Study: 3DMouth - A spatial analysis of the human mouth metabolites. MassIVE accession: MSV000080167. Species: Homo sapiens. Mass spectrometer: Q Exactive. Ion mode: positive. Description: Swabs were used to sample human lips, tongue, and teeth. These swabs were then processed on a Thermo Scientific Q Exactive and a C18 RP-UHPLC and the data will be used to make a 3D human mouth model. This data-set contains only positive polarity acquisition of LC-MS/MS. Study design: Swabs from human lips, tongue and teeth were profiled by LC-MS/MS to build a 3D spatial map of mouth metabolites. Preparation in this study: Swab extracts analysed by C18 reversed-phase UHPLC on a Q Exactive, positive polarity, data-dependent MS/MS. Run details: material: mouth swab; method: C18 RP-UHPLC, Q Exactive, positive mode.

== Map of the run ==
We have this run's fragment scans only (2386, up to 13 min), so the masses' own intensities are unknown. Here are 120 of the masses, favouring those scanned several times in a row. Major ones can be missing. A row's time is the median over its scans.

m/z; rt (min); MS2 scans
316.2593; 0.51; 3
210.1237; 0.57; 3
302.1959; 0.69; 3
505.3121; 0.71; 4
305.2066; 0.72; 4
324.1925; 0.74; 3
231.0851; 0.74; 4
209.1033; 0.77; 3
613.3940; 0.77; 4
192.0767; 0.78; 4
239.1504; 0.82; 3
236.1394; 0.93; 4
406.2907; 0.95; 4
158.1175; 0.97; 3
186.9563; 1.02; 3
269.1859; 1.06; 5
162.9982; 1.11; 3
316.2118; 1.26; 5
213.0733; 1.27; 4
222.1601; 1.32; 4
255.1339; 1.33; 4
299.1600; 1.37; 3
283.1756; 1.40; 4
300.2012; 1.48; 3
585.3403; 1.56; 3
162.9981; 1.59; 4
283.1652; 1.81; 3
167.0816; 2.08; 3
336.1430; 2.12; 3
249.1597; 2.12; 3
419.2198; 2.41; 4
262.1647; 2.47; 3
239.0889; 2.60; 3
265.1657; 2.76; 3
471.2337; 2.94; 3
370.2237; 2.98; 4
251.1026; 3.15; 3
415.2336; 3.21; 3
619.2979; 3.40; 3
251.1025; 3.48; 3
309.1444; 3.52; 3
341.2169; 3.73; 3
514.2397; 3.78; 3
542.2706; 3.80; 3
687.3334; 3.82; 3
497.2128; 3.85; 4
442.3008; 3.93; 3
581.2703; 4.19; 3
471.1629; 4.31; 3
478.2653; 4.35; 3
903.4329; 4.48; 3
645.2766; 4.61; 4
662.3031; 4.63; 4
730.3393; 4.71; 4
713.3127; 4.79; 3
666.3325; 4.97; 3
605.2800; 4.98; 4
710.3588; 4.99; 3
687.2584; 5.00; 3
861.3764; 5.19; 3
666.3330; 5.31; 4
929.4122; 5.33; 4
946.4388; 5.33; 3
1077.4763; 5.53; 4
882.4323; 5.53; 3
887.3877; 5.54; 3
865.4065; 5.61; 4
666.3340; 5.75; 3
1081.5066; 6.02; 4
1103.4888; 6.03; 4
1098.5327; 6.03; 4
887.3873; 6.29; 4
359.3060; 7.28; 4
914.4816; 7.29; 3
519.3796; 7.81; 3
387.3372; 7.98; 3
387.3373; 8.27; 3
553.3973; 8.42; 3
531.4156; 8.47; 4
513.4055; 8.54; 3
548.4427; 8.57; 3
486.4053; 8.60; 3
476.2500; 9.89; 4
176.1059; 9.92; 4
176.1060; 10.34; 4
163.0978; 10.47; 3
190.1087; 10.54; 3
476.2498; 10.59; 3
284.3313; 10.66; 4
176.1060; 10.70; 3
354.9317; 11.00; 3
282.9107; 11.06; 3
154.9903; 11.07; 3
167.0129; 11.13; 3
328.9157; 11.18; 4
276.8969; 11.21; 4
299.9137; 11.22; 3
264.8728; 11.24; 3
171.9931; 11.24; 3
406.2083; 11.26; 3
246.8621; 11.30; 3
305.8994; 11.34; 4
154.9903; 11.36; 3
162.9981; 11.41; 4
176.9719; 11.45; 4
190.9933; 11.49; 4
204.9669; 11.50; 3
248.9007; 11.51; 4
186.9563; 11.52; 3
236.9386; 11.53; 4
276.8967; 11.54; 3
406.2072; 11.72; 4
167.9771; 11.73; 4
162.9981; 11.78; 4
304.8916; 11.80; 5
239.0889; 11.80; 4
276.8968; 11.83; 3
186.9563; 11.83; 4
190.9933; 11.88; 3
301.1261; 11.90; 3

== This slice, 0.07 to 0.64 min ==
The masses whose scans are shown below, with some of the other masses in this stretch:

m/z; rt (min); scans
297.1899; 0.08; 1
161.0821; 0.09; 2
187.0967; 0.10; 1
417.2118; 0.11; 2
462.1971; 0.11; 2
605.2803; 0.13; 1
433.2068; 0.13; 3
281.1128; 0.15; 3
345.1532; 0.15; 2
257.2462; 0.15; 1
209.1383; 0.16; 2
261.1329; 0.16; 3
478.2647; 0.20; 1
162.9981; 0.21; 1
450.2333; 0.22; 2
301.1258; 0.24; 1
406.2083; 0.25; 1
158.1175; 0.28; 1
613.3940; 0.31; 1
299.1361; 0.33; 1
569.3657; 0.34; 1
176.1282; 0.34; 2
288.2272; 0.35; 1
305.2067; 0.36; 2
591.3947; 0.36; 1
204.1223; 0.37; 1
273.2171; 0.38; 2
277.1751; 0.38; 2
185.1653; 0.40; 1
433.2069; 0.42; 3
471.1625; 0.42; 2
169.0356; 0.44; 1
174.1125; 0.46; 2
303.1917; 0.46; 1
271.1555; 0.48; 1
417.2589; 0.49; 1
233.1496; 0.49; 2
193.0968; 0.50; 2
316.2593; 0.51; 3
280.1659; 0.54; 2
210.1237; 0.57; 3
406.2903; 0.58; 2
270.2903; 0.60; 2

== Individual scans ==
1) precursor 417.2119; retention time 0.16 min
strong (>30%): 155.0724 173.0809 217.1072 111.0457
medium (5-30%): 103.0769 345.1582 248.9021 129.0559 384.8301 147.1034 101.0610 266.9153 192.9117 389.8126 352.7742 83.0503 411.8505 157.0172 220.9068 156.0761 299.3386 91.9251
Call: Likely formula C20H32O9 ([M+H]+, ion C20H33O9+). A better scan would help confirm this.
Assigned peaks: 345.1582 = C16H25O8+ | 217.1072 = C10H17O5+ | 173.0809 = C8H13O4+ | 129.0559 = C6H9O3+ | 111.0457 = C6H7O2+ | 103.0769 = C5H11O2+ | 101.0610 = C5H9O2+ | 83.0503 = C5H7O+

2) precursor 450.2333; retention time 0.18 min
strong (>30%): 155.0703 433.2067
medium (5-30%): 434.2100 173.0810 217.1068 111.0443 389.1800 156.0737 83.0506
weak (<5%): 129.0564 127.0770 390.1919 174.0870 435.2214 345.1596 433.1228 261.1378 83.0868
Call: [M+NH4]+ of C20H32O10, probably 1,4,7,14,17,20-hexaoxacyclohexacosane-8,13,21,26-tetrone, O=C1CCCCC(=O)OCCOCCOC(=O)CCCCC(=O)OCCOCCO1.
Assigned peaks: 433.2067 = C20H33O10+ | 389.1800 = C18H29O9+ | 217.1068 = C10H17O5+ | 173.0810 = C8H13O4+ | 129.0564 = C6H9O3+ | 111.0443 = C6H7O2+ | 83.0506 = C5H7O+
Structure candidates for C20H32O10 [M+NH4]+, most likely first: 1,4,7,14,17,20-hexaoxacyclohexacosane-8,13,21,26-tetrone, O=C1CCCCC(=O)OCCOCCOC(=O)CCCCC(=O)OCCOCCO1: 0.74 | other: 0.26

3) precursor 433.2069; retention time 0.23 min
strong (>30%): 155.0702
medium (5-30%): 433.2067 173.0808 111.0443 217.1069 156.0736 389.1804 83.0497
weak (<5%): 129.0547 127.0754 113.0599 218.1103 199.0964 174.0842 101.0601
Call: Tentatively 1,4,7,14,17,20-hexaoxacyclohexacosane-8,13,21,26-tetrone, O=C1CCCCC(=O)OCCOCCOC(=O)CCCCC(=O)OCCOCCO1 (C20H32O10, [M+H]+). Likely class: Carboxylic acids and derivatives.
Assigned peaks: 433.2067 = C20H33O10+ precursor | 389.1804 = C18H29O9+ | 217.1069 = C10H17O5+ | 173.0808 = C8H13O4+ | 129.0547 = C6H9O3+ | 127.0754 = C7H11O2+ | 111.0443 = C6H7O2+ | 83.0497 = C5H7O+
Structure candidates for C20H32O10 [M+H]+, most likely first: 1,4,7,14,17,20-hexaoxacyclohexacosane-8,13,21,26-tetrone, O=C1CCCCC(=O)OCCOCCOC(=O)CCCCC(=O)OCCOCCO1: 0.67 | other: 0.33

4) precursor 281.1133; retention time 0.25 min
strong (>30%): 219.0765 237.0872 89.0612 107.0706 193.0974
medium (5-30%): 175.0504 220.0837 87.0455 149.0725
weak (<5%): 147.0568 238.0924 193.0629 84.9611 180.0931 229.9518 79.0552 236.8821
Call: Tentative composition C13H17N2O5+. A better scan would help confirm this.
Assigned peaks: 237.0872 = C11H13N2O4+ | 219.0765 = C11H11N2O3+ | 193.0974 = C10H13N2O2+ | 175.0504 = C9H7N2O2+ | 149.0725 = C8H9N2O+ | 147.0568 = C8H7N2O+ | 107.0706 = C4H11O3+ | 89.0612 = C4H9O2+ | 87.0455 = C4H7O2+
Structure candidates for C13H18N2O6 [M+H-H2O]+, most likely first: Cc1ccc(NC(=O)OCCO)cc1NC(=O)OCCO: 0.21 | other: 0.79

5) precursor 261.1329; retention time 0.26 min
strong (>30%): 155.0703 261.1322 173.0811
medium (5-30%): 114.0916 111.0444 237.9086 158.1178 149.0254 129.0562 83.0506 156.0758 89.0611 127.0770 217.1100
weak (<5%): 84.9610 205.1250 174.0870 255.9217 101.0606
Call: Reads as magnesium adduct ion (MgC12H19N3O2+).

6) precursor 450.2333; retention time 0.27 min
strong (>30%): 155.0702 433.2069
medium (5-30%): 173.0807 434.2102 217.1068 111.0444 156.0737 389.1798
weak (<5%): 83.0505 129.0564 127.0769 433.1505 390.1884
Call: [M+NH4]+ of C20H32O10, probably 1,4,7,14,17,20-hexaoxacyclohexacosane-8,13,21,26-tetrone, O=C1CCCCC(=O)OCCOCCOC(=O)CCCCC(=O)OCCOCCO1.
Assigned peaks: 433.2069 = C20H33O10+ | 389.1798 = C18H29O9+ | 217.1068 = C10H17O5+ | 173.0807 = C8H13O4+ | 129.0564 = C6H9O3+ | 111.0444 = C6H7O2+ | 83.0505 = C5H7O+
Structure candidates for C20H32O10 [M+NH4]+, most likely first: 1,4,7,14,17,20-hexaoxacyclohexacosane-8,13,21,26-tetrone, O=C1CCCCC(=O)OCCOCCOC(=O)CCCCC(=O)OCCOCCO1: 0.74 | other: 0.26

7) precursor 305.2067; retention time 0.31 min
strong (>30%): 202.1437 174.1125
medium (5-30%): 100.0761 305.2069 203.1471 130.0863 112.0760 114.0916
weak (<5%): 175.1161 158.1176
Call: Tentative formulas, best first: C14H29N2O5+ 0.65. Top candidate: [M+H]+ of C14H28N2O5. Assuming C14H29N2O5+: peaks explained: 202.1437 C10H20NO3+, 174.1125 C8H16NO3+, 130.0863 C6H12NO2+, 114.0916 C6H12NO+, 112.0760 C6H10NO+, 100.0761 C5H10NO+.

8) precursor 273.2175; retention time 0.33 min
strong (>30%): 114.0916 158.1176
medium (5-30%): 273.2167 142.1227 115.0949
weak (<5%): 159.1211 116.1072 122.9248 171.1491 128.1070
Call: Tentative formulas, best first: C14H29N2O3+ 0.78. Top candidate: [M+H]+ of C14H28N2O3. Assuming C14H29N2O3+: fragments: 158.1176 C8H16NO2+, 142.1227 C8H16NO+, 114.0916 C6H12NO+.

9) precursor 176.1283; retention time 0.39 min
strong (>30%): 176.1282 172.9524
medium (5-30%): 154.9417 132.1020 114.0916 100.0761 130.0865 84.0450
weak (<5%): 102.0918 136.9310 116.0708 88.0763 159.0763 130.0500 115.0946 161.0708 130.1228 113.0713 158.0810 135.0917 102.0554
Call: Likely formula C8H17NO3 ([M+H]+, ion C8H18NO3+).

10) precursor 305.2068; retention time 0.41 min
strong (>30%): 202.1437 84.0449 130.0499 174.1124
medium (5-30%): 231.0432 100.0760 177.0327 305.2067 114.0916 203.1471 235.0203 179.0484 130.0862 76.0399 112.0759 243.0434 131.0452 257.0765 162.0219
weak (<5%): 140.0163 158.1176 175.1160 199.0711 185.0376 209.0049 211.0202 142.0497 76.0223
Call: Low-mass fragments fit 84.0449 C4H6NO+, 76.0399 C2H6NO2+. Possible markers: 84.0449 (glutamate or glutamine fragment).

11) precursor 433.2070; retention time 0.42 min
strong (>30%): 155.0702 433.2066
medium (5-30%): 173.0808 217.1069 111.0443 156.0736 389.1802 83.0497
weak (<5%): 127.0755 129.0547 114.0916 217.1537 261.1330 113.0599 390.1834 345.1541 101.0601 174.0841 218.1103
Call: Tentatively 1,4,7,14,17,20-hexaoxacyclohexacosane-8,13,21,26-tetrone, O=C1CCCCC(=O)OCCOCCOC(=O)CCCCC(=O)OCCOCCO1 (C20H32O10, [M+H]+).
Assigned peaks: 433.2066 = C20H33O10+ precursor | 389.1802 = C18H29O9+ | 217.1069 = C10H17O5+ | 173.0808 = C8H13O4+ | 129.0547 = C6H9O3+ | 127.0755 = C7H11O2+ | 111.0443 = C6H7O2+ | 83.0497 = C5H7O+
Structure candidates for C20H32O10 [M+H]+, most likely first: 1,4,7,14,17,20-hexaoxacyclohexacosane-8,13,21,26-tetrone, O=C1CCCCC(=O)OCCOCCOC(=O)CCCCC(=O)OCCOCCO1: 0.67 | other: 0.33

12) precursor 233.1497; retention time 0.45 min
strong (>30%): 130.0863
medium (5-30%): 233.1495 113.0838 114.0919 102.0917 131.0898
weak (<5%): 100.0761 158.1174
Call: Likely formula C10H20N2O4 ([M+H]+, ion C10H21N2O4+).
Assigned peaks: 233.1495 = C10H21N2O4+ precursor | 130.0863 = C6H12NO2+ | 114.0919 = C6H12NO+ | 102.0917 = C5H12NO+ | 100.0761 = C5H10NO+
Structure candidates for C10H20N2O4 [M+H]+, most likely first: [O-][N+]1(CC[N+]2([O-])CCOCC2)CCOCC1 (in silico): 0.12 | other: 0.88

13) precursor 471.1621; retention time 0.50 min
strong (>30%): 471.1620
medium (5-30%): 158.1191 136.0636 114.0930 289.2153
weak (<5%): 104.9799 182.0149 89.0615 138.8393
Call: Tentative composition C20H32KO10+. This ion alone may not settle the call.

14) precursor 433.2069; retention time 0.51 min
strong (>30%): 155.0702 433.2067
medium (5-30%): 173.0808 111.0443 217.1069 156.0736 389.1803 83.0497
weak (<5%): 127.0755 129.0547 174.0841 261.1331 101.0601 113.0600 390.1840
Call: Tentatively 1,4,7,14,17,20-hexaoxacyclohexacosane-8,13,21,26-tetrone, O=C1CCCCC(=O)OCCOCCOC(=O)CCCCC(=O)OCCOCCO1 (C20H32O10, [M+H]+). Likely class: Carboxylic acids and derivatives.
Assigned peaks: 433.2067 = C20H33O10+ precursor | 389.1803 = C18H29O9+ | 217.1069 = C10H17O5+ | 173.0808 = C8H13O4+ | 129.0547 = C6H9O3+ | 127.0755 = C7H11O2+ | 111.0443 = C6H7O2+ | 83.0497 = C5H7O+
Structure candidates for C20H32O10 [M+H]+, most likely first: 1,4,7,14,17,20-hexaoxacyclohexacosane-8,13,21,26-tetrone, O=C1CCCCC(=O)OCCOCCOC(=O)CCCCC(=O)OCCOCCO1: 0.67 | other: 0.33

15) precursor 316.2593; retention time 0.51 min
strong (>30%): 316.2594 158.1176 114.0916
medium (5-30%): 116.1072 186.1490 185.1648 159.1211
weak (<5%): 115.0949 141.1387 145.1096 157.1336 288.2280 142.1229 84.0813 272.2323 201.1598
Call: Tentative formulas, best first: C16H34N3O3+ 0.60. Top candidate: [M+H]+ of C16H33N3O3. Assuming C16H34N3O3+: assigned product ions: 288.2280 C14H30N3O3+, 186.1490 C10H20NO2+, 185.1648 C10H21N2O+, 158.1176 C8H16NO2+, 157.1336 C8H17N2O+, 141.1387 C8H17N2+, 116.1072 C6H14NO+, 114.0916 C6H12NO+.

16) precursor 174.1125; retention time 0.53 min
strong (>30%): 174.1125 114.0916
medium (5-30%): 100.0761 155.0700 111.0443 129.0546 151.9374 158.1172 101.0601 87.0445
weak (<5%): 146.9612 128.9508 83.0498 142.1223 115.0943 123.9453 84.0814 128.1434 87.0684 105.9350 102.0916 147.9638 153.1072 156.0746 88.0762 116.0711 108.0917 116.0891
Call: Likely formula C8H15NO3 ([M+H]+, ion C8H16NO3+).
Assigned peaks: 174.1125 = C8H16NO3+ precursor | 129.0546 = C6H9O3+ | 116.0711 = C5H10NO2+ | 114.0916 = C6H12NO+ | 111.0443 = C6H7O2+ | 102.0916 = C5H12NO+ | 101.0601 = C5H9O2+ | 100.0761 = C5H10NO+ | 88.0762 = C4H10NO+ | 87.0445 = C4H7O2+ | 84.0814 = C5H10N+ | 83.0498 = C5H7O+

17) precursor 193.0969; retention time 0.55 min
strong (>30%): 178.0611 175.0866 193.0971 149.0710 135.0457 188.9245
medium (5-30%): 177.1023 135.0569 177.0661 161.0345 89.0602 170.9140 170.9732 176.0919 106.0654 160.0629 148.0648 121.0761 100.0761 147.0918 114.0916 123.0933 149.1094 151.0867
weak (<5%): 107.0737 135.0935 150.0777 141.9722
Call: Likely formula C10H12N2O2 ([M+H]+, ion C10H13N2O2+).
Assigned peaks: 193.0971 = C10H13N2O2+ precursor | 177.0661 = C9H9N2O2+ | 175.0866 = C10H11N2O+ | 151.0867 = C8H11N2O+ | 149.0710 = C8H9N2O+ | 147.0918 = C9H11N2+ | 135.0569 = C7H7N2O+ | 135.0457 = C8H7O2+ | 123.0933 = C7H11N2+ | 121.0761 = C7H9N2+ | 106.0654 = C7H8N+ | 100.0761 = C5H10NO+

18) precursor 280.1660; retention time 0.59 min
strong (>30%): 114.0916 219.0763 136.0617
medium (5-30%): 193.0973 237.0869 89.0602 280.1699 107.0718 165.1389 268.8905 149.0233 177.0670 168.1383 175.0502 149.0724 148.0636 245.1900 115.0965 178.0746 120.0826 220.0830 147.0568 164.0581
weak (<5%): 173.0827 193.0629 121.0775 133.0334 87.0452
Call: Tentative composition C14H22N3O3+.
Assigned peaks: 193.0973 = C10H13N2O2+ | 177.0670 = C9H9N2O2+ | 168.1383 = C10H18NO+ | 165.1389 = C10H17N2+ | 149.0724 = C8H9N2O+ | 149.0233 = C8H5O3+ | 147.0568 = C8H7N2O+ | 114.0916 = C6H12NO+ | 107.0718 = C4H11O3+

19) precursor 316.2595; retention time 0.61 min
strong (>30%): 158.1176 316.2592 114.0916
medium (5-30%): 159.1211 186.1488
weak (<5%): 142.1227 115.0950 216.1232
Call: Tentative formulas, best first: C16H34N3O3+ 0.55. Top candidate: [M+H]+ of C16H33N3O3. Assuming C16H34N3O3+: fragment formulas: 186.1488 C10H20NO2+, 158.1176 C8H16NO2+, 114.0916 C6H12NO+.

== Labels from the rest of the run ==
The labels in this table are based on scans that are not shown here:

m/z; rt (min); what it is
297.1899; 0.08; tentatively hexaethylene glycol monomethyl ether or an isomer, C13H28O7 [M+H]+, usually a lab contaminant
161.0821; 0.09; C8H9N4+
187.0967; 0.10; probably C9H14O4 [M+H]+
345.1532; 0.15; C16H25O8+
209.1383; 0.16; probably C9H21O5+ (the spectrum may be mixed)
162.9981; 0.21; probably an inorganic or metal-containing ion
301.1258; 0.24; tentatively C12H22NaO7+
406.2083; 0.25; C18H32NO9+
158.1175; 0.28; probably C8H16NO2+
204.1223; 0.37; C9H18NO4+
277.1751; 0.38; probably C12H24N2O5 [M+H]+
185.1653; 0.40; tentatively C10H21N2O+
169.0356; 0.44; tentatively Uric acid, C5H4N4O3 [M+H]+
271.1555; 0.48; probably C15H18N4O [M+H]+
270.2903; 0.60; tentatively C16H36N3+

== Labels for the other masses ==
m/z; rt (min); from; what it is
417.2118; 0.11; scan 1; probably C20H32O9 [M+H]+
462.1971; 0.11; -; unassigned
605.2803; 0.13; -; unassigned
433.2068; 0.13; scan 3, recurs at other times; tentatively 1,4,7,14,17,20-hexaoxacyclohexacosane-8,13,21,26-tetrone, C20H32O10 [M+H]+, usually a lab contaminant (perhaps background, or a peak's tail)
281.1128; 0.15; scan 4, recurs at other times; tentatively C13H17N2O5+ (perhaps background, or a peak's tail)
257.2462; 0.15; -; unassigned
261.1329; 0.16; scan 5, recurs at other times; probably a magnesium adduct ion (perhaps background, or a peak's tail)
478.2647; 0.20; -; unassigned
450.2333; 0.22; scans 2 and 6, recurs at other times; likely 1,4,7,14,17,20-hexaoxacyclohexacosane-8,13,21,26-tetrone, C20H32O10 [M+NH4]+, usually a lab contaminant (perhaps background, or a peak's tail)
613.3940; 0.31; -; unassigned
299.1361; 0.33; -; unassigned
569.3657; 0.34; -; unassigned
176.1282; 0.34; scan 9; probably C8H17NO3 [M+H]+
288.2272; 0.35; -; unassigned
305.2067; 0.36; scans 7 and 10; unassigned
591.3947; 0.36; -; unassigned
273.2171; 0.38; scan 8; unassigned
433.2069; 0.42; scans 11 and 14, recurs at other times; tentatively 1,4,7,14,17,20-hexaoxacyclohexacosane-8,13,21,26-tetrone, C20H32O10 [M+H]+, usually a lab contaminant (perhaps background, or a peak's tail)
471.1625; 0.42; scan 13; tentatively C20H32KO10+
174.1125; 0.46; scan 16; probably C8H15NO3 [M+H]+
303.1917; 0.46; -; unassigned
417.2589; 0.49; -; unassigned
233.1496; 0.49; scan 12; probably C10H20N2O4 [M+H]+
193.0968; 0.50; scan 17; probably C10H12N2O2 [M+H]+
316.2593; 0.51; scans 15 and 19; unassigned
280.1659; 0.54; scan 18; tentatively C14H22N3O3+
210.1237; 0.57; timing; probably [M+NH4]+ of the molecule that gives 193.0968 (C10H12N2O2)
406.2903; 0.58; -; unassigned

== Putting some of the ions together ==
- At 0.50 min, 2 masses probably come from one molecule, C10H12N2O2: 193.0968 [M+H]+ and 210.1237 [M+NH4]+.